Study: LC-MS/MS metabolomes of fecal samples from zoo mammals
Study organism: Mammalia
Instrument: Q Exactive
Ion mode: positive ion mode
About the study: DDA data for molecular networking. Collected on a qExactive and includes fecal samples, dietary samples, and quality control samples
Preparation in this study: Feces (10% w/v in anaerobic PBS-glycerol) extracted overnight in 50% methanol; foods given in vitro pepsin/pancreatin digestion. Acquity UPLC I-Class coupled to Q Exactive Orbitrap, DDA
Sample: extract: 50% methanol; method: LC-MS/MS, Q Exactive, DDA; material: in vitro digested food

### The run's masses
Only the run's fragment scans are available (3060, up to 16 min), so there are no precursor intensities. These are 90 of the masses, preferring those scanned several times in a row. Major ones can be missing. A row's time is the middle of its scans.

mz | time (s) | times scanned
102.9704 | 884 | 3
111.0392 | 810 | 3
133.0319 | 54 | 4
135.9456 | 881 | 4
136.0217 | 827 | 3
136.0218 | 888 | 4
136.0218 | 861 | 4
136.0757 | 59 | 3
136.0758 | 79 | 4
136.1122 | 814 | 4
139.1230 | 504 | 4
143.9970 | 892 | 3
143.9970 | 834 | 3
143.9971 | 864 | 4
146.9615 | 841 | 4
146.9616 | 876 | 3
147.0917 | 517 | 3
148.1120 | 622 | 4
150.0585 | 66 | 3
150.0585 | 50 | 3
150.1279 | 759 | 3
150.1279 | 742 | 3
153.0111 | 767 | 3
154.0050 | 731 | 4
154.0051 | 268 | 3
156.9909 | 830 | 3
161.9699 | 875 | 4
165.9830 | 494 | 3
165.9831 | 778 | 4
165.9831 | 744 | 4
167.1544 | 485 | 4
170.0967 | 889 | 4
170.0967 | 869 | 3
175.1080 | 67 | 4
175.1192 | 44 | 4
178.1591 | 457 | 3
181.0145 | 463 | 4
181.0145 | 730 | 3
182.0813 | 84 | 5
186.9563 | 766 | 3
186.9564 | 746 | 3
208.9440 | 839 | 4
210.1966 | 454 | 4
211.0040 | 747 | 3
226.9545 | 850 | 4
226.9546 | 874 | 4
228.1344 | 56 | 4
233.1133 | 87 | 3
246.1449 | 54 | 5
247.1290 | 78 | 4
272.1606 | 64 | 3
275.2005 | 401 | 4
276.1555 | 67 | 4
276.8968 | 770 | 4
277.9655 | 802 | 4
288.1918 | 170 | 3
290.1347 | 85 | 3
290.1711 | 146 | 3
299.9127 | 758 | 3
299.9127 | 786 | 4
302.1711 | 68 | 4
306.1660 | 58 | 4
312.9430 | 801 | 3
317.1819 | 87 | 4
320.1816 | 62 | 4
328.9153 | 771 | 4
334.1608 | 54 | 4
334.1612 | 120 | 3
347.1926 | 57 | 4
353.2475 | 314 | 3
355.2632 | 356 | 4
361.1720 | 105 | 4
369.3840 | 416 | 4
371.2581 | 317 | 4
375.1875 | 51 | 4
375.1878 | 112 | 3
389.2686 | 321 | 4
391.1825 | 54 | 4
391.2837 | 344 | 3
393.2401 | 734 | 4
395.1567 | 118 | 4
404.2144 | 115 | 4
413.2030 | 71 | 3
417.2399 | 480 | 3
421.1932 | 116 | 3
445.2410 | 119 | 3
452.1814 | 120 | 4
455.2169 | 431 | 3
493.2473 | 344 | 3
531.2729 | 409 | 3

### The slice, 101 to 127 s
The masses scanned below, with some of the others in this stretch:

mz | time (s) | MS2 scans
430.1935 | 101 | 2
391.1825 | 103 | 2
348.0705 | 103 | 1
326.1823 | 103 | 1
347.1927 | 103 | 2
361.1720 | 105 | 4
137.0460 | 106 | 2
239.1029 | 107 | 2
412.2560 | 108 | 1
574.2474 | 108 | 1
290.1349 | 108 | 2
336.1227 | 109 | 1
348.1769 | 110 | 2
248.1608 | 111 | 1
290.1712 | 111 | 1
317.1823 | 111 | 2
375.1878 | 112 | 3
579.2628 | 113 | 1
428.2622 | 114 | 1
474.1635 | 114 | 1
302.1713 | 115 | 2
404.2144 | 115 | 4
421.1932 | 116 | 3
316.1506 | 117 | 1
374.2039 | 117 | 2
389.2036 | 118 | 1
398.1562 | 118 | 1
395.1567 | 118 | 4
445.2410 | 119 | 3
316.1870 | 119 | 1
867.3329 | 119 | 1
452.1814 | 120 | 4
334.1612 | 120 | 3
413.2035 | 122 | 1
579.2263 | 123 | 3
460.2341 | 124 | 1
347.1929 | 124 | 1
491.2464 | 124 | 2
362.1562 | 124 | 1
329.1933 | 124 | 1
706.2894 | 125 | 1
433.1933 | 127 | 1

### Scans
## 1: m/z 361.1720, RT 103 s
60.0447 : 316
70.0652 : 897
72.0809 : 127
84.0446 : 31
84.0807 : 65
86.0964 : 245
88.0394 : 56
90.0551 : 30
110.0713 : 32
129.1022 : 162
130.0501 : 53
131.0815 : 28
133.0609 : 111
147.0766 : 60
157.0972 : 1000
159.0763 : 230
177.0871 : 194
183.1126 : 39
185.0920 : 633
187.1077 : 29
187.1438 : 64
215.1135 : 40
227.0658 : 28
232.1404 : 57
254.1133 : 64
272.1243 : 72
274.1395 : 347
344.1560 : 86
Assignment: Likely formula C14H24N4O7 ([M+H]+, ion C14H25N4O7+).
Peak formulas, by exact mass:
  274.1395 C11H20N3O5+
  272.1243 C11H18N3O5+
  254.1133 C11H16N3O4+
  187.1438 C9H19N2O2+
  185.0920 C8H13N2O3+
  177.0871 C6H13N2O4+
  159.0763 C6H11N2O3+
  157.0972 C7H13N2O2+
  147.0766 C5H11N2O3+
  133.0609 C4H9N2O3+
  130.0501 C5H8NO3+
  129.1022 C6H13N2O+
  88.0394 C3H6NO2+
  86.0964 C5H12N+
  84.0807 C5H10N+
  72.0809 C4H10N+
  70.0652 C4H8N+
  60.0447 C2H6NO+

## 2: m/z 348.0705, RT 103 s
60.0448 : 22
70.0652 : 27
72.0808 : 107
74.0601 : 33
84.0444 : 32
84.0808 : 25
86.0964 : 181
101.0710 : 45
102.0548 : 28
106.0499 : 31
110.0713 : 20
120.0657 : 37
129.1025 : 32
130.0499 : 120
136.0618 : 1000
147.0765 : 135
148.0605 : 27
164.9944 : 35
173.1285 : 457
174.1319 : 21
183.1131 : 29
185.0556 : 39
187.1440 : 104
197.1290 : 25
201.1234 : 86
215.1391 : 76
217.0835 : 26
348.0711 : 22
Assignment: [M+H]+ of C10H14N5O7P; probably 3'-AMP, Nc1ncnc2c1ncn2C1OC(CO)C(OP(=O)(O)O)C1O or a near isomer.
Peak formulas, by exact mass:
  348.0711 C10H15N5O7P+ precursor
  147.0765 C5H11N2O3+
  136.0618 C5H6N5+
  130.0499 C5H8NO3+
  101.0710 C4H9N2O+
  86.0964 C5H12N+
  72.0808 C4H10N+

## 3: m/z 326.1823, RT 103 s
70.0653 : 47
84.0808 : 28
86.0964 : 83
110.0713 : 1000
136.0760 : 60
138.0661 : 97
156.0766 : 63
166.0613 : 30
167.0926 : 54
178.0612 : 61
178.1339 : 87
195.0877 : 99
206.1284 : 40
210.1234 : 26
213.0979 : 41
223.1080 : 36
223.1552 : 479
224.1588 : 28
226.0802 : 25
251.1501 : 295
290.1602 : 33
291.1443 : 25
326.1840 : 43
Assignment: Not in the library, but it fragments like Histidinyl-Isoleucine (CCC(C)C(NC(=O)C(N)Cc1cnc[nH]1)C(=O)O) offset by +57.0215 = +C2H3NO. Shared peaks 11, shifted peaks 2. So [M+H]+ of C14H23N5O4. Likely change: a glycine residue added. The link is tentative.
Peak formulas, by exact mass:
  326.1840 C14H24N5O4+ precursor
  251.1501 C12H19N4O2+
  223.1552 C11H19N4O+
  213.0979 C8H13N4O3+
  206.1284 C11H16N3O+
  195.0877 C8H11N4O2+
  178.1339 C10H16N3+
  167.0926 C7H11N4O+
  166.0613 C7H8N3O2+
  156.0766 C6H10N3O2+
  138.0661 C6H8N3O+
  136.0760 C8H10NO+
  110.0713 C5H8N3+
  86.0964 C5H12N+
  84.0808 C5H10N+
  70.0653 C4H8N+

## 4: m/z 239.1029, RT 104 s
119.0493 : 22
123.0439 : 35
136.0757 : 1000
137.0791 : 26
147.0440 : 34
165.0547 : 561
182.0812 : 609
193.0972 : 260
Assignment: Putatively Gly-Tyr (C11H14N2O4, [M+H]+): NCC(O)=NC(Cc1ccc(O)cc1)C(=O)O No standard was run, so an isomer is possible. Belongs to Organic acids and derivatives / Carboxylic acids and derivatives.
Peak formulas, by exact mass:
  193.0972 C10H13N2O2+
  182.0812 C9H12NO3+
  165.0547 C9H9O3+ from *C(Cc1ccc(O)cc1)C(=O)O
  147.0440 C9H7O2+
  136.0757 C8H10NO+ tyrosine immonium
  123.0439 C7H7O2+
  119.0493 C8H7O+

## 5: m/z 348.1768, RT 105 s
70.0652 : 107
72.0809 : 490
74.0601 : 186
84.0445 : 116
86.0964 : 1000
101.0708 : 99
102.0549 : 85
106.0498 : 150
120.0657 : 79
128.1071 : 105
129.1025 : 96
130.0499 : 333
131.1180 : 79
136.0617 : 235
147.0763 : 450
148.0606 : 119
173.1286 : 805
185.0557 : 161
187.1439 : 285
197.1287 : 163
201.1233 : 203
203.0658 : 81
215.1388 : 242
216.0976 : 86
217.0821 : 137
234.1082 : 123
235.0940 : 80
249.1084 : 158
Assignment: Likely formula C14H25N3O7 ([M+H]+, ion C14H26N3O7+).
Peak formulas, by exact mass:
  249.1084 C9H17N2O6+
  234.1082 C8H16N3O5+
  217.0821 C8H13N2O5+
  216.0976 C8H14N3O4+
  215.1388 C10H19N2O3+
  203.0658 C7H11N2O5+
  201.1233 C9H17N2O3+
  197.1287 C10H17N2O2+
  187.1439 C9H19N2O2+
  185.0557 C7H9N2O4+
  173.1286 C8H17N2O2+
  148.0606 C5H10NO4+
  147.0763 C5H11N2O3+
  131.1180 C6H15N2O+
  130.0499 C5H8NO3+
  129.1025 C6H13N2O+
  128.1071 C7H14NO+
  120.0657 C4H10NO3+
  106.0498 C3H8NO3+
  102.0549 C4H8NO2+
  101.0708 C4H9N2O+
  86.0964 C5H12N+
  84.0445 C4H6NO+
  74.0601 C3H8NO+
  72.0809 C4H10N+
  70.0652 C4H8N+
Candidates for C14H25N3O7 [M+H]+, with the chance of each:
  Leu-Ser-Glu, CC(C)CC(N)C(=O)NC(CO)C(=O)NC(CCC(=O)O)C(=O)O (0.14)
  something else (0.86)

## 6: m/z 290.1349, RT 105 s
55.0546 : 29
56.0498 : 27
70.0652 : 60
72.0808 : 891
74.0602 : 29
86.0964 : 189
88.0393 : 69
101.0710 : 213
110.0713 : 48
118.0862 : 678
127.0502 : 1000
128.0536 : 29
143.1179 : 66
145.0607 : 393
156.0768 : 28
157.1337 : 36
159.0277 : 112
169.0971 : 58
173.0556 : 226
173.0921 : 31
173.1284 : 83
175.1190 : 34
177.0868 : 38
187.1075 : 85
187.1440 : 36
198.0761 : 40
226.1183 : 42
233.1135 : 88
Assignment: Likely formula C11H19N3O6 ([M+H]+, ion C11H20N3O6+).
Peak formulas, by exact mass:
  233.1135 C9H17N2O5+
  226.1183 C10H16N3O3+
  198.0761 C9H12NO4+
  187.1075 C8H15N2O3+
  173.1284 C8H17N2O2+
  173.0556 C6H9N2O4+
  169.0971 C8H13N2O2+
  159.0277 C4H5N3O4+•
  145.0607 C5H9N2O3+
  143.1179 C7H15N2O+
  127.0502 C5H7N2O2+
  118.0862 C5H12NO2+
  110.0713 C5H8N3+
  101.0710 C4H9N2O+
  88.0393 C3H6NO2+
  86.0964 C5H12N+
  72.0808 C4H10N+
  70.0652 C4H8N+
Candidates for C11H19N3O6 [M+H]+, with the chance of each:
  Gly-Asp-Val, CC(C)C(NC(=O)C(CC(=O)O)NC(=O)CN)C(=O)O (0.47)
  something else (0.53)

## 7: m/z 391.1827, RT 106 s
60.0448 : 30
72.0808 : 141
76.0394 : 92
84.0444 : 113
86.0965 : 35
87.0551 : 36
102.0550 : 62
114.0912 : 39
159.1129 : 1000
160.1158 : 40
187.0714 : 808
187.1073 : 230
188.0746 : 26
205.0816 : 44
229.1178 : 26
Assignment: Likely formula C15H26N4O8 ([M+H]+, ion C15H27N4O8+).
Peak formulas, by exact mass:
  205.0816 C7H13N2O5+
  187.1073 C8H15N2O3+
  187.0714 C7H11N2O4+
  159.1129 C7H15N2O2+
  102.0550 C4H8NO2+
  84.0444 C4H6NO+
  76.0394 C2H6NO2+
  72.0808 C4H10N+
Candidates for C15H26N4O8 [M+H]+, with the chance of each:
  CC(C)C(NC(=O)C(N)CO)C(=O)NC(CCC(=O)O)C(=O)NCC(=O)O (in silico) (0.18)
  AS-I toxin, CC(C)C(NC(=O)C(N)CO)C(=O)NCC(=O)NC(CCC(=O)O)C(=O)O (0.03)
  something else (0.79)

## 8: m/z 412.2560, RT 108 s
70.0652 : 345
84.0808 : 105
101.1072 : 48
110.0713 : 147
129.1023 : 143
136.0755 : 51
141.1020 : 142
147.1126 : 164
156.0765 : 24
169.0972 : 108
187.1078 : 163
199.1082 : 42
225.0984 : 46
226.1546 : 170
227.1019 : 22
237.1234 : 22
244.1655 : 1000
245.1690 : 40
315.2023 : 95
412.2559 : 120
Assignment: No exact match. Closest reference: prolylprolyllysine, NCCCCC(NC(=O)C1CCCN1C(=O)C1CCCN1)C(=O)O ([M+H]+ 341.2183), shifted by +71.0371 (+C3H5NO). 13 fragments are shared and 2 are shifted. Likely C19H33N5O5, observed as [M+H]+. Treat the relationship as a lead only.
Peak formulas, by exact mass:
  412.2559 C19H34N5O5+ precursor
  315.2023 C14H27N4O4+
  244.1655 C11H22N3O3+
  226.1546 C11H20N3O2+
  187.1078 C8H15N2O3+
  169.0972 C8H13N2O2+
  156.0765 C6H10N3O2+
  147.1126 C6H15N2O2+
  141.1020 C7H13N2O+
  136.0755 C8H10NO+
  129.1023 C6H13N2O+
  110.0713 C5H8N3+
  101.1072 C5H13N2+
  84.0808 C5H10N+
  70.0652 C4H8N+

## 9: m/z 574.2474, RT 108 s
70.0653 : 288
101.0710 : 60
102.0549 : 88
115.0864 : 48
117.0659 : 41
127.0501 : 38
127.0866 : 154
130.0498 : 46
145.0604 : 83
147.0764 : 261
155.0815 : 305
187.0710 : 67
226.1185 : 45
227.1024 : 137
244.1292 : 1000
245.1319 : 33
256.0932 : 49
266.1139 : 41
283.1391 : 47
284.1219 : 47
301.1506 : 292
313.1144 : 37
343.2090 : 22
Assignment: Likely formula C22H35N7O11 ([M+H]+, ion C22H36N7O11+). Likely class: Polypeptides.
Peak formulas, by exact mass:
  301.1506 C12H21N4O5+
  266.1139 C12H16N3O4+
  244.1292 C10H18N3O4+
  227.1024 C10H15N2O4+
  226.1185 C10H16N3O3+
  187.0710 C7H11N2O4+
  155.0815 C7H11N2O2+
  147.0764 C5H11N2O3+
  145.0604 C5H9N2O3+
  130.0498 C5H8NO3+
  127.0866 C6H11N2O+
  117.0659 C4H9N2O2+
  115.0864 C5H11N2O+
  102.0549 C4H8NO2+
  101.0710 C4H9N2O+
  70.0653 C4H8N+
Candidates for C22H35N7O11 [M+H]+, with the chance of each:
  NCC(=O)NC(CO)C(=O)NC(CCC(=O)O)C(=O)NCC(=O)N1CCCC1C(=O)NC(CCC(N)=O)C(=O)O (in silico) (0.10)
  something else (0.90)

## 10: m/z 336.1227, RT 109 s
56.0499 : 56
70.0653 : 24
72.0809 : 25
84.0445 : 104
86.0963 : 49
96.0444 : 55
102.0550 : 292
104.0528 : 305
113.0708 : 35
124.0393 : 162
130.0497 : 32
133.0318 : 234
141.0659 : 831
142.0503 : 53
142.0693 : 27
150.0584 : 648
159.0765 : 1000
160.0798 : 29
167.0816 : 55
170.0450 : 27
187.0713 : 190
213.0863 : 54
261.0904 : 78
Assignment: Likely formula C12H21N3O6S ([M+H]+, ion C12H22N3O6S+). Likely class: Carboxylic acids and derivatives.
Peak formulas, by exact mass:
  261.0904 C10H17N2O4S+
  213.0863 C9H13N2O4+
  187.0713 C7H11N2O4+
  167.0816 C8H11N2O2+
  159.0765 C6H11N2O3+
  150.0584 C5H12NO2S+
  142.0503 C6H8NO3+
  141.0659 C6H9N2O2+
  133.0318 C5H9O2S+
  124.0393 C6H6NO2+
  104.0528 C4H10NS+
  102.0550 C4H8NO2+
  96.0444 C5H6NO+
  86.0963 C5H12N+
  84.0445 C4H6NO+
  56.0499 C3H6N+
Candidates for C12H21N3O6S [M+H]+, with the chance of each:
  Gly-Glu-Met, CSCCC(NC(=O)C(CCC(=O)O)NC(=O)CN)C(=O)O (0.48)
  something else (0.52)

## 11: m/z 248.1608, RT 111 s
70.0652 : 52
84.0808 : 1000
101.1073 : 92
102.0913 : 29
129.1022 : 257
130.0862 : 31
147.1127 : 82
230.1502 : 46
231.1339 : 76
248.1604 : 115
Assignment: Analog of Lysyl-serine (NCCCCC(N)C(=O)NC(CO)C(=O)O); mass difference +14.0157, +CH2. (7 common, 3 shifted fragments) Ion C10H22N3O4+, neutral C10H21N3O4. Probably one more CH2 (methylated form or homolog); the site is not known.
Peak formulas, by exact mass:
  248.1604 C10H22N3O4+ precursor
  231.1339 C10H19N2O4+
  230.1502 C10H20N3O3+
  147.1127 C6H15N2O2+
  130.0862 C6H12NO2+
  129.1022 C6H13N2O+
  102.0913 C5H12NO+
  101.1073 C5H13N2+
  84.0808 C5H10N+
  70.0652 C4H8N+

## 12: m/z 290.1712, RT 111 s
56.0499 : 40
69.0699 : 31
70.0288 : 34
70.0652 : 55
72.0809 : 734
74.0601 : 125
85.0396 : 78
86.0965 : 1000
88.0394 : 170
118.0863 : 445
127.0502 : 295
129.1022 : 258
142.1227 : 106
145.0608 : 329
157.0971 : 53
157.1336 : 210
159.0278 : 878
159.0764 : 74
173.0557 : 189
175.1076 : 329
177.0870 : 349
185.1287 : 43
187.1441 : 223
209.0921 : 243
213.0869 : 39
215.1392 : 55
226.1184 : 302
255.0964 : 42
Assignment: Likely formula C12H23N3O5 ([M+H]+, ion C12H24N3O5+).
Peak formulas, by exact mass:
  226.1184 C10H16N3O3+
  215.1392 C10H19N2O3+
  209.0921 C10H13N2O3+
  187.1441 C9H19N2O2+
  185.1287 C9H17N2O2+
  177.0870 C6H13N2O4+
  175.1076 C7H15N2O3+
  173.0557 C6H9N2O4+
  159.0764 C6H11N2O3+
  157.1336 C8H17N2O+
  157.0971 C7H13N2O2+
  145.0608 C5H9N2O3+
  142.1227 C8H16NO+
  129.1022 C6H13N2O+
  127.0502 C5H7N2O2+
  118.0863 C5H12NO2+
  88.0394 C3H6NO2+
  86.0965 C5H12N+
  85.0396 C3H5N2O+
  74.0601 C3H8NO+
  72.0809 C4H10N+
  70.0652 C4H8N+

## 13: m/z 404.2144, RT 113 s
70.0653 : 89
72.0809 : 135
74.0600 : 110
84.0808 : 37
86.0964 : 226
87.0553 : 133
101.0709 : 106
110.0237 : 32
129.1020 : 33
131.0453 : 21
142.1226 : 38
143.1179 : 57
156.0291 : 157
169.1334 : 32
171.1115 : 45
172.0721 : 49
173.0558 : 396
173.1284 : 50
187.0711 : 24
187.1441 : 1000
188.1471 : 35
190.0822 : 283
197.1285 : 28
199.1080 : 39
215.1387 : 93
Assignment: Likely formula C16H29N5O7 ([M+H]+, ion C16H30N5O7+). Likely class: Polypeptides.
Peak formulas, by exact mass:
  215.1387 C10H19N2O3+
  190.0822 C6H12N3O4+
  187.1441 C9H19N2O2+
  173.1284 C8H17N2O2+
  173.0558 C6H9N2O4+
  172.0721 C6H10N3O3+
  156.0291 C6H6NO4+
  143.1179 C7H15N2O+
  101.0709 C4H9N2O+
  87.0553 C3H7N2O+
  86.0964 C5H12N+
  74.0600 C3H8NO+
  72.0809 C4H10N+
  70.0653 C4H8N+
Candidates for C16H29N5O7 [M+H]+, with the chance of each:
  CC(C)CC(NC(=O)C(N)C(C)O)C(=O)NC(CC(N)=O)C(=O)NCC(=O)O (in silico) (0.08)
  CCC(C)C(NC(=O)C(N)C(C)O)C(=O)NC(CC(N)=O)C(=O)NCC(=O)O (in silico) (0.04)
  something else (0.88)

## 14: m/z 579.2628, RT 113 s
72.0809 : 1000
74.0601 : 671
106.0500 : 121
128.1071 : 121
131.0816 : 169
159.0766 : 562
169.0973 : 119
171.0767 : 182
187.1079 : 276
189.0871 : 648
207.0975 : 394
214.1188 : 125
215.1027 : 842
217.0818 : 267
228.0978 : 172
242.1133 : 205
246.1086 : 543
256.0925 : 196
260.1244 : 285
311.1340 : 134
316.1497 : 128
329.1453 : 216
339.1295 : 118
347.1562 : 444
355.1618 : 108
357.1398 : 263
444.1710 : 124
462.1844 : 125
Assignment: Likely formula C22H38N6O12 ([M+H]+, ion C22H39N6O12+). Likely class: Carboxylic acids and derivatives.
Peak formulas, by exact mass:
  355.1618 C15H23N4O6+
  347.1562 C13H23N4O7+
  316.1497 C13H22N3O6+
  260.1244 C10H18N3O5+
  256.0925 C10H14N3O5+
  246.1086 C9H16N3O5+
  242.1133 C10H16N3O4+
  228.0978 C9H14N3O4+
  217.0818 C8H13N2O5+
  215.1027 C9H15N2O4+
  214.1188 C9H16N3O3+
  207.0975 C7H15N2O5+
  189.0871 C7H13N2O4+
  187.1079 C8H15N2O3+
  171.0767 C7H11N2O3+
  169.0973 C8H13N2O2+
  159.0766 C6H11N2O3+
  131.0816 C5H11N2O2+
  128.1071 C7H14NO+
  106.0500 C3H8NO3+
  74.0601 C3H8NO+
  72.0809 C4H10N+

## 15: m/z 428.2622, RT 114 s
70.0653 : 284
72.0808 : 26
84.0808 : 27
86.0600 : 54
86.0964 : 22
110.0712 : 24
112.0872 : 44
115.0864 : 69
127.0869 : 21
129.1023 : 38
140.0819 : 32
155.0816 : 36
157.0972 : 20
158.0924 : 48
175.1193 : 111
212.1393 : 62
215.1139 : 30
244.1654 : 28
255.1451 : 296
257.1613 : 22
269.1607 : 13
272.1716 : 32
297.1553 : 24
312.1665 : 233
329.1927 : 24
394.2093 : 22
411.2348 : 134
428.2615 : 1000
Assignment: Likely formula C18H33N7O5 ([M+H]+, ion C18H34N7O5+). Likely class: Polypeptides.
Peak formulas, by exact mass:
  428.2615 C18H34N7O5+ precursor
  411.2348 C18H31N6O5+
  329.1927 C13H25N6O4+
  312.1665 C13H22N5O4+
  297.1553 C13H21N4O4+
  272.1716 C11H22N5O3+
  269.1607 C12H21N4O3+
  257.1613 C11H21N4O3+
  255.1451 C11H19N4O3+
  244.1654 C11H22N3O3+
  215.1139 C8H15N4O3+
  212.1393 C10H18N3O2+
  175.1193 C6H15N4O2+
  158.0924 C6H12N3O2+
  157.0972 C7H13N2O2+
  155.0816 C7H11N2O2+
  140.0819 C6H10N3O+
  129.1023 C6H13N2O+
  127.0869 C6H11N2O+
  115.0864 C5H11N2O+
  112.0872 C5H10N3+
  110.0712 C5H8N3+
  86.0964 C5H12N+
  86.0600 C4H8NO+
  84.0808 C5H10N+
  72.0808 C4H10N+
  70.0653 C4H8N+

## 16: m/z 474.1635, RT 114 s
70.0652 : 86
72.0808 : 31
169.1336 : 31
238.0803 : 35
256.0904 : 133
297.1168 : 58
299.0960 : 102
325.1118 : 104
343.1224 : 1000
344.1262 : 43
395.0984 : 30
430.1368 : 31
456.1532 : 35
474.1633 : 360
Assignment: Likely formula C16H29N5O8S ([M+Na]+, ion C16H29N5NaO8S+). Likely class: Polypeptides.
Peak formulas, by exact mass:
  474.1633 C16H29N5NaO8S+ precursor
  343.1224 C11H20N4NaO7+
  325.1118 C11H18N4NaO6+
  297.1168 C10H18N4NaO5+
  70.0652 C4H8N+

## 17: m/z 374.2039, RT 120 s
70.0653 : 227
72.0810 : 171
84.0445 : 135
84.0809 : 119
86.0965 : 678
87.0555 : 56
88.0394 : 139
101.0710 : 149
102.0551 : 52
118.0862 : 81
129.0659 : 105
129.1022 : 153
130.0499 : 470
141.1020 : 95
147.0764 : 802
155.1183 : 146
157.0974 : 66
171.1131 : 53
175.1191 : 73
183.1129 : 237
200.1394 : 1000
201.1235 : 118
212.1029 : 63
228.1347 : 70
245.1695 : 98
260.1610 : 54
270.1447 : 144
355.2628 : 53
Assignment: Likely formula C15H27N5O6 ([M+H]+, ion C15H28N5O6+). Likely class: Polypeptides.
Peak formulas, by exact mass:
  270.1447 C12H20N3O4+
  260.1610 C11H22N3O4+
  228.1347 C10H18N3O3+
  212.1029 C9H14N3O3+
  201.1235 C9H17N2O3+
  200.1394 C9H18N3O2+
  183.1129 C9H15N2O2+
  175.1191 C6H15N4O2+
  171.1131 C8H15N2O2+
  157.0974 C7H13N2O2+
  155.1183 C8H15N2O+
  147.0764 C5H11N2O3+
  141.1020 C7H13N2O+
  130.0499 C5H8NO3+
  129.1022 C6H13N2O+
  129.0659 C5H9N2O2+
  118.0862 C5H12NO2+
  102.0551 C4H8NO2+
  101.0710 C4H9N2O+
  88.0394 C3H6NO2+
  87.0555 C3H7N2O+
  86.0965 C5H12N+
  84.0809 C5H10N+
  84.0445 C4H6NO+
  72.0810 C4H10N+
  70.0653 C4H8N+

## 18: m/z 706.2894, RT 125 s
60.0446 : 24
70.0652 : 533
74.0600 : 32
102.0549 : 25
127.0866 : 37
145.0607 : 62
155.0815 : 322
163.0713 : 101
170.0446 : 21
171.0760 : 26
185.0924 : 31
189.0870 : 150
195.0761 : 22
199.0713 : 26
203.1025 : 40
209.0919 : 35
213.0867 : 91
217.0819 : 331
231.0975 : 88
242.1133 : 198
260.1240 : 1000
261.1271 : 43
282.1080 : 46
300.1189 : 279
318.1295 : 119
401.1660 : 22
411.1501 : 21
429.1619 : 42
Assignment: Likely formula C27H43N7O15 ([M+H]+, ion C27H44N7O15+). Likely class: Polypeptides.
Peak formulas, by exact mass:
  429.1619 C17H25N4O9+
  318.1295 C12H20N3O7+
  300.1189 C12H18N3O6+
  282.1080 C12H16N3O5+
  260.1240 C10H18N3O5+
  242.1133 C10H16N3O4+
  231.0975 C9H15N2O5+
  217.0819 C8H13N2O5+
  213.0867 C9H13N2O4+
  189.0870 C7H13N2O4+
  163.0713 C5H11N2O4+
  155.0815 C7H11N2O2+
  145.0607 C5H9N2O3+
  70.0652 C4H8N+

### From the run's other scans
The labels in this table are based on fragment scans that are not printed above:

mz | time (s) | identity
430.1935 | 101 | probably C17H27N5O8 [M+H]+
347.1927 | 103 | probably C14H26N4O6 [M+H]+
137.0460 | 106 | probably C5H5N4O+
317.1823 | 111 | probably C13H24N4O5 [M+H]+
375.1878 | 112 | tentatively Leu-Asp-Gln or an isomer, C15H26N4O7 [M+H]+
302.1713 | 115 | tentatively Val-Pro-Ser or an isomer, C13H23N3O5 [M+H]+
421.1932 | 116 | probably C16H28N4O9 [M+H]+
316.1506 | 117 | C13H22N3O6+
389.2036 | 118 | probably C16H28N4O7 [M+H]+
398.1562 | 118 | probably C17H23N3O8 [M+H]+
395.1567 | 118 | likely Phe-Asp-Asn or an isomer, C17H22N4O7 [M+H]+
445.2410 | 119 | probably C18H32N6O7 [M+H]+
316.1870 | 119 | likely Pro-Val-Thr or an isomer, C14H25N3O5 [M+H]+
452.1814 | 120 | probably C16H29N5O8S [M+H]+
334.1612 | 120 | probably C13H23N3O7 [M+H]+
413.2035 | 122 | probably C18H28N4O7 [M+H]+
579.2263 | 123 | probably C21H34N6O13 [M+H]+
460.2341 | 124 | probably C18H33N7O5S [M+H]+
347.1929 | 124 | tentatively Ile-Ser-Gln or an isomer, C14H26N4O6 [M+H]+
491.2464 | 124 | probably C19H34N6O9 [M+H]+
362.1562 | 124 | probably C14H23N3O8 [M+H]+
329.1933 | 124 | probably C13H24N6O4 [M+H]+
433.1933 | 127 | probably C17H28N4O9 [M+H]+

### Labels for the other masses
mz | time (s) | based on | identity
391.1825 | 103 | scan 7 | probably C15H26N4O8 [M+H]+
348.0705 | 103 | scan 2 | likely 3'-AMP or an isomer, C10H14N5O7P [M+H]+
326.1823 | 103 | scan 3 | probably C14H23N5O4 [M+H]+
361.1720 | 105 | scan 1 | probably C14H24N4O7 [M+H]+
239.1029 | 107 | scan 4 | putatively Gly-Tyr, C11H14N2O4 [M+H]+
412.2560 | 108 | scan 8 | probably C19H33N5O5 [M+H]+
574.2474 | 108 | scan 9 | probably C22H35N7O11 [M+H]+
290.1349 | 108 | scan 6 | probably C11H19N3O6 [M+H]+
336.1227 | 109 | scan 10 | probably C12H21N3O6S [M+H]+
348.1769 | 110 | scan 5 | probably C14H25N3O7 [M+H]+
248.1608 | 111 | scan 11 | C10H22N3O4+
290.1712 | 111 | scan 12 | probably C12H23N3O5 [M+H]+
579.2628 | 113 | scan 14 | probably C22H38N6O12 [M+H]+
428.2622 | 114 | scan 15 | probably C18H33N7O5 [M+H]+
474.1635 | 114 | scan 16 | probably C16H29N5O8S [M+Na]+
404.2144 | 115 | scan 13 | probably C16H29N5O7 [M+H]+
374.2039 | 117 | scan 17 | probably C15H27N5O6 [M+H]+
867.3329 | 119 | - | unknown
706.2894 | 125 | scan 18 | probably C27H43N7O15 [M+H]+